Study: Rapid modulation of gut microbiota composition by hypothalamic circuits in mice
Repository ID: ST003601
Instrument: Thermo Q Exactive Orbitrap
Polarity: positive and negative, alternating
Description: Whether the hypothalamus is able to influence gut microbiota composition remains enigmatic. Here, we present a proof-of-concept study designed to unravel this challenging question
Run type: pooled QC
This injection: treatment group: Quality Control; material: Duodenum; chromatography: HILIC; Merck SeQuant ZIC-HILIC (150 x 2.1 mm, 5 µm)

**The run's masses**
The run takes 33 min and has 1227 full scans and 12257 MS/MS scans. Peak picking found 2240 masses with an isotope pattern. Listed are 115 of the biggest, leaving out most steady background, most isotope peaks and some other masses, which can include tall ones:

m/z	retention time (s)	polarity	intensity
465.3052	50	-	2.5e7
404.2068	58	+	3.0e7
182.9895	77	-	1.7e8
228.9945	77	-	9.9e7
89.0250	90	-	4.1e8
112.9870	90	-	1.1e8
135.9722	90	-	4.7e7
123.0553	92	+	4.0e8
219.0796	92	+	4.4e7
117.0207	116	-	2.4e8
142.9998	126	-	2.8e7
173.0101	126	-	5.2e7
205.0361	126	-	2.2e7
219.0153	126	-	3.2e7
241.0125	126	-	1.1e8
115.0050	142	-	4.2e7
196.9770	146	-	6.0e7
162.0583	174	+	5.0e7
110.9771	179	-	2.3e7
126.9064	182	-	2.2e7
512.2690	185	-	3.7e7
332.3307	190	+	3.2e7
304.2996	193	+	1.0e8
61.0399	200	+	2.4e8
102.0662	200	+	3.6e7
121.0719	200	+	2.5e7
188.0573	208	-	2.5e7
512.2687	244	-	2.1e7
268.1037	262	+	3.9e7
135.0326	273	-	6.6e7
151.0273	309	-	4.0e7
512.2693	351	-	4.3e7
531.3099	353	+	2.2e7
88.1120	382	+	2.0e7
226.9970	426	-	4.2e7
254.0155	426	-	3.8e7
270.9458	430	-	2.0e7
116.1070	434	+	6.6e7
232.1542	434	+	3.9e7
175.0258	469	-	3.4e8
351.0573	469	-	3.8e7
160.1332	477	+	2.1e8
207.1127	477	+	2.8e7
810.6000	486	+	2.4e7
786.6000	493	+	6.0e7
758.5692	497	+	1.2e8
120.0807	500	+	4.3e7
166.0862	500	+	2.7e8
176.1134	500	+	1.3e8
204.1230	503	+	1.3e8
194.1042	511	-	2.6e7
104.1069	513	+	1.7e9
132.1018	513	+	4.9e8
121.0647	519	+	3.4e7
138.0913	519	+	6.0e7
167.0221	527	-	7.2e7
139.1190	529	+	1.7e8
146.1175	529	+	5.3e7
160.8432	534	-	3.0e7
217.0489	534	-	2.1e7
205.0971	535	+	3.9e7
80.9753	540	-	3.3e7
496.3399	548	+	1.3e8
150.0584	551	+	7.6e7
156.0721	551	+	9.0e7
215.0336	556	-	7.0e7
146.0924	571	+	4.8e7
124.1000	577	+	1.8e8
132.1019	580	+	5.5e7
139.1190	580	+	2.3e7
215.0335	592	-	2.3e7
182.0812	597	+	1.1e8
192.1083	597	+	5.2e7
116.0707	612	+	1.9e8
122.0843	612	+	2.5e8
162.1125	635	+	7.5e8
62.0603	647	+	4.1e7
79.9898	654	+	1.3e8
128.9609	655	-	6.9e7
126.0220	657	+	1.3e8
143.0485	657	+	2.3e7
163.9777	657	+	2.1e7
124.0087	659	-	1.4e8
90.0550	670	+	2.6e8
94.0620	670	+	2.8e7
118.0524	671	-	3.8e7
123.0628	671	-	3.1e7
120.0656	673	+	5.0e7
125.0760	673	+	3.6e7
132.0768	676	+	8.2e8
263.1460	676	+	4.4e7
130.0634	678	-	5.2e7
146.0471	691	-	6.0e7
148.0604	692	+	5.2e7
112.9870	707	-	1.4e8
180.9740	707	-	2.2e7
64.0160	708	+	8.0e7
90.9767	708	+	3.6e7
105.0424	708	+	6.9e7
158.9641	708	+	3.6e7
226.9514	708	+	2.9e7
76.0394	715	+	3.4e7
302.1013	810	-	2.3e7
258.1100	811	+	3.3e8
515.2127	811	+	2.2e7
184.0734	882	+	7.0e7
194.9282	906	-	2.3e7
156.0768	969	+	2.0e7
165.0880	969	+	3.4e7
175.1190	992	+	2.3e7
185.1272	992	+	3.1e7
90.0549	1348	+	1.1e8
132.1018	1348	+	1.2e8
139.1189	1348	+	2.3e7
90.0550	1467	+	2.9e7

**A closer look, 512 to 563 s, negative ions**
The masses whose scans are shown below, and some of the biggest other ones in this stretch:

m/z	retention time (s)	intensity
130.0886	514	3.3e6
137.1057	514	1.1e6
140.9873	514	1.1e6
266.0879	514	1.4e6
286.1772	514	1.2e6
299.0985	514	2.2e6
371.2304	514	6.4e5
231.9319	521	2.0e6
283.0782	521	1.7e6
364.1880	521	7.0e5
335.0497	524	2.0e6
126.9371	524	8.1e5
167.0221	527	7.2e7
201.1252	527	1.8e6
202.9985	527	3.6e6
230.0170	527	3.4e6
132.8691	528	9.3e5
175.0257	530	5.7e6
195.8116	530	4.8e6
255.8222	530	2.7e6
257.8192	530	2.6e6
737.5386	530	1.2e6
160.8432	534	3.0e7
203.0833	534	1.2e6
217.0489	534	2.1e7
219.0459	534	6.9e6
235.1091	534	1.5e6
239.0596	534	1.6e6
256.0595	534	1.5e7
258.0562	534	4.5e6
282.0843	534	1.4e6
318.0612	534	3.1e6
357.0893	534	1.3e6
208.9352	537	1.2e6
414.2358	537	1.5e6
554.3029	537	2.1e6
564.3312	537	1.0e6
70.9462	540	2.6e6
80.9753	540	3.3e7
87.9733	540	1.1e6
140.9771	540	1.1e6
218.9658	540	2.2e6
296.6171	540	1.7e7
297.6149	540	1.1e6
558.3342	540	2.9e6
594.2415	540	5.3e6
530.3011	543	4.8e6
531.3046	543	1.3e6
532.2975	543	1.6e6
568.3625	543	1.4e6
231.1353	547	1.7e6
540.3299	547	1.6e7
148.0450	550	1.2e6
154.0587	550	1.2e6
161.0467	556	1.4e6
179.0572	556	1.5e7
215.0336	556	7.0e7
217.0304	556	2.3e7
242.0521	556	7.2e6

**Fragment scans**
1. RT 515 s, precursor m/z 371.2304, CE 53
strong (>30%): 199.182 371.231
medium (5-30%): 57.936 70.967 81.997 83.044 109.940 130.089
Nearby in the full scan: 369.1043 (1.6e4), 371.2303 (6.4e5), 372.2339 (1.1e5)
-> Best ion formula, uncertain: C17H31N4O5-. This scan alone may not settle the call.

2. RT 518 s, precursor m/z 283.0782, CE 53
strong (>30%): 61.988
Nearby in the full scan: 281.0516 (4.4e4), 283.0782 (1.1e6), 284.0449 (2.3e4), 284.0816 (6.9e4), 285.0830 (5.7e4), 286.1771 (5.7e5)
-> Best ion formula, uncertain: C8H15N2O9-. This scan alone may not settle the call.

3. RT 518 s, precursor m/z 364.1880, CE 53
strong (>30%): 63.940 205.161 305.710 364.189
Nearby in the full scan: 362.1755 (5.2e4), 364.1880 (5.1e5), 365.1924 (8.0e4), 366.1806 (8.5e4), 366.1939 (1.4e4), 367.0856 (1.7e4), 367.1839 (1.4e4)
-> Composition C18H26N3O5-; not identified further. This scan alone may not settle the call.

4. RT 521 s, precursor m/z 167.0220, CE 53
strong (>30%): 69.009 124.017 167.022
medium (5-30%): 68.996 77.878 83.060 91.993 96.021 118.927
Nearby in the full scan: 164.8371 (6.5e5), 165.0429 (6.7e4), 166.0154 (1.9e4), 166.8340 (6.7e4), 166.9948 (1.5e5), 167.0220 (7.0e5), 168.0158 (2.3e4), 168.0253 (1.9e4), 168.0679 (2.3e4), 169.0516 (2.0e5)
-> Precursor loses HNCO to 124.017. Formula: undetermined. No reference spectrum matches.

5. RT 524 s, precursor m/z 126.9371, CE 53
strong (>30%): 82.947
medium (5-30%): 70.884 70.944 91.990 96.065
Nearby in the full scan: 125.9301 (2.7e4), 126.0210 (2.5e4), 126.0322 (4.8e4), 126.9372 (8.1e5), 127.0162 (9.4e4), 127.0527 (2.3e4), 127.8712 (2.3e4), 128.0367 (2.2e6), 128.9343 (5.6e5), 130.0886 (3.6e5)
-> Reads as inorganic or metal-containing ion.

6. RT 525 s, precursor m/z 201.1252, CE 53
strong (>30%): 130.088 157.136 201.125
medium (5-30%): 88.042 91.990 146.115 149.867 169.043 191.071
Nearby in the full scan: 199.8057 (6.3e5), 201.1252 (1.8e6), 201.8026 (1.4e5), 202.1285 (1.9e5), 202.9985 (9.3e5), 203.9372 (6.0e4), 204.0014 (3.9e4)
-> Best ion formula, uncertain: C9H17N2O3-. This scan alone may not settle the call.

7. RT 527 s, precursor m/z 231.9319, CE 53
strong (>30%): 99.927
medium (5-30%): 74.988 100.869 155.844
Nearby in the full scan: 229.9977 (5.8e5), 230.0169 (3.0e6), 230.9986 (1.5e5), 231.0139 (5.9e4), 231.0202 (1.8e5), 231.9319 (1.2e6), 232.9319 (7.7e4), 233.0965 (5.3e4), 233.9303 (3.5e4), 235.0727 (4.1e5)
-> Reads as inorganic or metal-containing ion.

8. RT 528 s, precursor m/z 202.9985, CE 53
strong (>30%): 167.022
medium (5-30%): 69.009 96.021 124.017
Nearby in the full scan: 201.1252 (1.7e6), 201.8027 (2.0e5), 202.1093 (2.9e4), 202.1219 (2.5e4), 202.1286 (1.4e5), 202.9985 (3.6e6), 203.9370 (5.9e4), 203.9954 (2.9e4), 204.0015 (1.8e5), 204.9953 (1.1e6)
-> Best ion formula, uncertain: C5H4ClN4O3-. Another ion of the same compound would help confirm this.

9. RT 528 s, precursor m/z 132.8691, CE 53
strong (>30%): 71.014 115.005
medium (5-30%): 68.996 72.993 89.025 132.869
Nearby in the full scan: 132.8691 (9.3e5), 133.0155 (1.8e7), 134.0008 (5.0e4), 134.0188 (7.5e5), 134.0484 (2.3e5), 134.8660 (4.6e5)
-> Formula: undetermined. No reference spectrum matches. The spectrum may be mixed.

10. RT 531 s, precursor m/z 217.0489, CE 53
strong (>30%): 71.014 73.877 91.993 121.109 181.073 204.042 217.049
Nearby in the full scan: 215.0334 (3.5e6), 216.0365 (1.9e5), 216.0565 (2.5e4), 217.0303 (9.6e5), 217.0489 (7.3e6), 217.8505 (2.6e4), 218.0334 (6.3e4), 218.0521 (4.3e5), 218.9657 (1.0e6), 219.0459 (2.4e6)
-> Best ion formula, uncertain: C6H14ClO6-. This scan alone may not settle the call.

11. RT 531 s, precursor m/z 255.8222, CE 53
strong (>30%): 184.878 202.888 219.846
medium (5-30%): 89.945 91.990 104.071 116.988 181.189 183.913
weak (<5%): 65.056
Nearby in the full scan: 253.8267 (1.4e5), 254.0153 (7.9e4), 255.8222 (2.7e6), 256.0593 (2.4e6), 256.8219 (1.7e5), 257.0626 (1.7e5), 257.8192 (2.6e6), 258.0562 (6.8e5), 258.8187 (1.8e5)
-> Reads as inorganic or metal-containing ion.

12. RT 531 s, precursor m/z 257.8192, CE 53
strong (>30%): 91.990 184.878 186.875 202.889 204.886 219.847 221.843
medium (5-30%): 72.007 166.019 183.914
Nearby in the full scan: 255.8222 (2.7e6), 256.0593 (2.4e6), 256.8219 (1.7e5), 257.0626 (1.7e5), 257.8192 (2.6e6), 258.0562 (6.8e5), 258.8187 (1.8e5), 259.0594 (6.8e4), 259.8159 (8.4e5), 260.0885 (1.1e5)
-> Reads as inorganic or metal-containing ion.

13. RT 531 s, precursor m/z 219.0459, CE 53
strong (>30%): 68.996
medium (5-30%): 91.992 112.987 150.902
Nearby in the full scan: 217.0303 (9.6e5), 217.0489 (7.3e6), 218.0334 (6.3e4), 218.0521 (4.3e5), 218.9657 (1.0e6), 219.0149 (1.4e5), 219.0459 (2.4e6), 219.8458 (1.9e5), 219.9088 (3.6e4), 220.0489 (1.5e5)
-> Best ion formula, uncertain: C6H14ClO6-. The selected precursor is its M+2 isotope peak.

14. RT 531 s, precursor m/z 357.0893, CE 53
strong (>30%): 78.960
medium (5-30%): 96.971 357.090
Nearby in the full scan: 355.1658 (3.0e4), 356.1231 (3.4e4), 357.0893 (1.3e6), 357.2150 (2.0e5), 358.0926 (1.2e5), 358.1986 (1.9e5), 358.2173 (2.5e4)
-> Likely Phosphopantetheine, CC(C)(COP(=O)(O)O)C(O)C(=O)NCCC(=O)NCCS (C11H23N2O7PS, [M-H]-).
Possible structures for C11H23N2O7PS [M-H]- (probability): Phosphopantetheine, CC(C)(COP(=O)(O)O)C(O)C(=O)NCCC(=O)NCCS (79%); not listed (21%)
Annotated peaks: 357.090 = precursor; 78.960 = O3P- metaphosphate

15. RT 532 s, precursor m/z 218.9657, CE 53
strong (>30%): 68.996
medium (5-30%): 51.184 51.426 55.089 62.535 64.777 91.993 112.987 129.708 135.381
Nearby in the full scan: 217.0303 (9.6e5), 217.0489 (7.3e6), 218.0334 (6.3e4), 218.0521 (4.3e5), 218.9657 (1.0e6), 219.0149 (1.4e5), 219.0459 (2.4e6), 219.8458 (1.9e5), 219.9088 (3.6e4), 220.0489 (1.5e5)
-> Best ion formula, uncertain: C3H2ClF6O2-. The spectrum may be mixed.
Annotated peaks: 68.996 = CF3-

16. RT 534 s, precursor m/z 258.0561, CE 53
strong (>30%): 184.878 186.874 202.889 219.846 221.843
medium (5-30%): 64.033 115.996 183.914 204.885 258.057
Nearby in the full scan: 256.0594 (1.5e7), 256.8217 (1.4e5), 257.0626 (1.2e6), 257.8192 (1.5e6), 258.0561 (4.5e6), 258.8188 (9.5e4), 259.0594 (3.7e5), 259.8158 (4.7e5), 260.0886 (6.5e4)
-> Reads as inorganic or metal-containing ion.

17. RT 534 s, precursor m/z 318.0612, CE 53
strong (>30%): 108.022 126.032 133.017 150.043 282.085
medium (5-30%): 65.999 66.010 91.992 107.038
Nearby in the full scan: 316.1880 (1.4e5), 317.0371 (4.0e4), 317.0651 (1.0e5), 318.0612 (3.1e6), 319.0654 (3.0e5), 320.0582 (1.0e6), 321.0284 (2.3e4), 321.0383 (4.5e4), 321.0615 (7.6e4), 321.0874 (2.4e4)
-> Likely Guanosine, Nc1nc2c(ncn2C2OC(CO)C(O)C2O)c(=O)[nH]1 (C10H13N5O5, [M+Cl]-).
Possible structures for C10H13N5O5 [M+Cl]- (probability): Guanosine, Nc1nc2c(ncn2C2OC(CO)C(O)C2O)c(=O)[nH]1 (84%); 7-beta-Ribofuranosylguanine, Nc1nc2ncn(C3OC(CO)C(O)C3O)c2c(=O)[nH]1 (3%); not listed (13%)
Annotated peaks: 282.085 = C10H12N5O5- (loss of HCl); 150.043 = C4H9ClN3O-; 133.017 = C4H6ClN2O-; 126.032 = C3H9ClNO2-; 108.022 = C3H7ClNO-; 107.038 = C3H8ClN2-; 65.999 = C3NO-

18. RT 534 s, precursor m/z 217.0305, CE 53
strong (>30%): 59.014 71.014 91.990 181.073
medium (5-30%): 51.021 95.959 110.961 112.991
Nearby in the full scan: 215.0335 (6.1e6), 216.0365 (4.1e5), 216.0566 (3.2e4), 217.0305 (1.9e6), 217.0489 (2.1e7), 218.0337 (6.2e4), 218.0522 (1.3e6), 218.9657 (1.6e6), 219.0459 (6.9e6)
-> Formula: undetermined. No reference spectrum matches. The spectrum may be mixed.

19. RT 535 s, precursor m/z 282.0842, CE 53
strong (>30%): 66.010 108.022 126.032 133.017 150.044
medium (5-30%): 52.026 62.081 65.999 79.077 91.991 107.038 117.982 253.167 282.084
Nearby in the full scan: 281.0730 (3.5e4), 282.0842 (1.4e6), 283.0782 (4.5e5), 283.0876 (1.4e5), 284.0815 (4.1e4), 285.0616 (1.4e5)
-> Elutes with scan 17, and together they fit one molecule, C10H13N5O5, as [M+Cl]- there and [M-H]- here. Guanosine, C10H13N5O5, [M-H]-, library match (level 2). SMILES Nc1nc(=O)c2ncn(C3OC(CO)C(O)C3O)c2[nH]1.
Annotated peaks: 282.084 = precursor; 150.044 = C7H6N2O2-•; 126.032 = C6H6O3-•; 108.022 = C6H4O2-•; 107.038 = C6H5NO-•; 65.999 = C3NO-

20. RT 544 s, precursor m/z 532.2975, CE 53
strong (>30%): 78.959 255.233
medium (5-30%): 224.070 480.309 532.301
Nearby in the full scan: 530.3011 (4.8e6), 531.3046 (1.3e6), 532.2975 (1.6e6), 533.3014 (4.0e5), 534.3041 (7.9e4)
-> Best ion formula, uncertain: C24H50ClNO7P-. The selected precursor is its M+2 isotope peak.

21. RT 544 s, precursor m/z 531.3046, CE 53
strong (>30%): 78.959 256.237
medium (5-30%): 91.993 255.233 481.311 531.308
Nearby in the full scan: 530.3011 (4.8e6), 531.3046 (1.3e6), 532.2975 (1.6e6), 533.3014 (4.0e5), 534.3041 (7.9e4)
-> Probably LPC 16:0, C24H50NO7P, as [M+Cl]-. The selected precursor is its M+1 isotope peak.

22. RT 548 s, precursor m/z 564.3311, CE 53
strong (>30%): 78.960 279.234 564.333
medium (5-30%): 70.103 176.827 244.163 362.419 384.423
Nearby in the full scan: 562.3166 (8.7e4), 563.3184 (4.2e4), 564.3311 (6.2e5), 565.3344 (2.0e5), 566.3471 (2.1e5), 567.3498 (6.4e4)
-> C27H51NO9P-; most likely C26H50NO7P as [M+HCOO]-. No structure assigned. Likely class: Glycerophospholipids. This scan alone may not settle the call.
Annotated peaks: 564.333 = precursor; 279.234 = C18H31O2-; 78.960 = O3P-

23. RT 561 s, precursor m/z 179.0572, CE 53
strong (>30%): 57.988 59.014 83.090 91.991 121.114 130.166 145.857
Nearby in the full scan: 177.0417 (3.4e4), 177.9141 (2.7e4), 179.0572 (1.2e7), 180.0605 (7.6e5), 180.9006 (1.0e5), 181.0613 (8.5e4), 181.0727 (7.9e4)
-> Best ion formula, uncertain: C7H7N4O2-. Much of the strong signal is not assigned to this ion.

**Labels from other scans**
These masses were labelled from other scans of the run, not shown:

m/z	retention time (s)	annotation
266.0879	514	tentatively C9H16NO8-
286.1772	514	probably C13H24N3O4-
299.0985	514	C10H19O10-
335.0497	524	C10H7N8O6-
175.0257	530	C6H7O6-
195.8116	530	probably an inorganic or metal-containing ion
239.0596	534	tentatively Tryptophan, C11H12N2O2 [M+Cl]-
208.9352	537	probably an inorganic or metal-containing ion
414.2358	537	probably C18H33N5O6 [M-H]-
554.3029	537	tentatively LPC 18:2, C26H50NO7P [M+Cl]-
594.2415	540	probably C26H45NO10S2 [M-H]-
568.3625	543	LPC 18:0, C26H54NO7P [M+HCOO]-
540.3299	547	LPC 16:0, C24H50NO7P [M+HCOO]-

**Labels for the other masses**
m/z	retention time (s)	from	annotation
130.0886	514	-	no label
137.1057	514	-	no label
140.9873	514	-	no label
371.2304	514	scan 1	tentatively C17H31N4O5-
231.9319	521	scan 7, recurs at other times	probably an inorganic or metal-containing ion (perhaps background, or a peak's tail)
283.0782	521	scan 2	tentatively C8H15N2O9-
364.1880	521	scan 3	probably C18H26N3O5-
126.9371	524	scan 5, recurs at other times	probably an inorganic or metal-containing ion (perhaps background, or a peak's tail)
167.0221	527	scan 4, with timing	probably [M-H]- of the molecule that gives 202.9985 (tentatively C5H4N4O3)
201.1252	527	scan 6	tentatively C9H17N2O3-
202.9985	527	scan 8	tentatively C5H4ClN4O3-, which with 167.0221 and 230.0170 fits [M+Cl]- of C5H4N4O3
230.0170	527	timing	probably [M+NO3]- of the molecule that gives 202.9985 (tentatively C5H4N4O3)
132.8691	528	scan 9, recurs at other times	no label (perhaps background, or a peak's tail)
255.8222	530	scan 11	probably an inorganic or metal-containing ion
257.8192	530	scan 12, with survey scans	probably an isotope peak of 255.8222
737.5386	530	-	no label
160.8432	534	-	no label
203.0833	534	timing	probably [M-H]- of the molecule that gives 239.0596 (tentatively Tryptophan)
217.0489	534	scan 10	tentatively C6H14ClO6-
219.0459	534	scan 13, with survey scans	probably an isotope peak of 217.0489
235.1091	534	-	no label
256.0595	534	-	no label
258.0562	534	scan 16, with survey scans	probably an isotope peak of 256.0595
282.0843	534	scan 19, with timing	probably [M-H]- of the molecule that gives 318.0612 (likely Guanosine)
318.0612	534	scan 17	likely Guanosine, C10H13N5O5 [M+Cl]-
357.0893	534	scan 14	likely Phosphopantetheine, C11H23N2O7PS [M-H]-
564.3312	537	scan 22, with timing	probably [M+HCOO]- of the molecule that gives 554.3029 (tentatively LPC 18:2)
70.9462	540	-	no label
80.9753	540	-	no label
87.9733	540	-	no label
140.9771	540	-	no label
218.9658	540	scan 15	tentatively C3H2ClF6O2- (the spectrum may be mixed)
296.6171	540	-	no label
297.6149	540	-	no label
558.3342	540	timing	probably [M+Cl]- of the molecule that gives 568.3625 (LPC 18:0)
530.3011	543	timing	probably [M+Cl]- of the molecule that gives 540.3299 (LPC 16:0)
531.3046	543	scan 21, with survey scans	probably an isotope peak of 530.3011
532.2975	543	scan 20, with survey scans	probably an isotope peak of 530.3011
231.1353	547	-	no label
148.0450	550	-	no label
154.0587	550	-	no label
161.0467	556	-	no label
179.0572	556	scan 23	tentatively C7H7N4O2- (the spectrum may be mixed), which with 215.0336 and 242.0521 fits [M-H]- of C7H8N4O2
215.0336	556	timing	probably [M+Cl]- of the molecule that gives 179.0572 (tentatively C7H8N4O2)
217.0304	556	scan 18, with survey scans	probably an isotope peak of 215.0336
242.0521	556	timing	probably [M+NO3]- of the molecule that gives 179.0572 (tentatively C7H8N4O2)

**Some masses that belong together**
- At 527 s, 3 masses probably come from one molecule, C5H4N4O3: 202.9985 [M+Cl]-, 167.0221 [M-H]- and 230.0170 [M+NO3]-.
- At 534 s, 2 masses probably come from one molecule, likely Guanosine (C10H13N5O5): 318.0612 [M+Cl]- and 282.0843 [M-H]-.
- At 534 s, 2 masses probably come from one molecule, tentatively Tryptophan (C11H12N2O2): 239.0596 [M+Cl]- and 203.0833 [M-H]-.
- At 537 s, 2 masses probably come from one molecule, tentatively LPC 18:2 (C26H50NO7P): 554.3029 [M+Cl]- and 564.3312 [M+HCOO]-.
- At 543 s, 2 masses probably come from one molecule, LPC 18:0 (C26H54NO7P): 568.3625 [M+HCOO]- and 558.3342 [M+Cl]-.
- At 547 s, 2 masses probably come from one molecule, LPC 16:0 (C24H50NO7P): 540.3299 [M+HCOO]- and 530.3011 [M+Cl]-.
- At 556 s, 3 masses probably come from one molecule, C7H8N4O2: 179.0572 [M-H]-, 215.0336 [M+Cl]- and 242.0521 [M+NO3]-.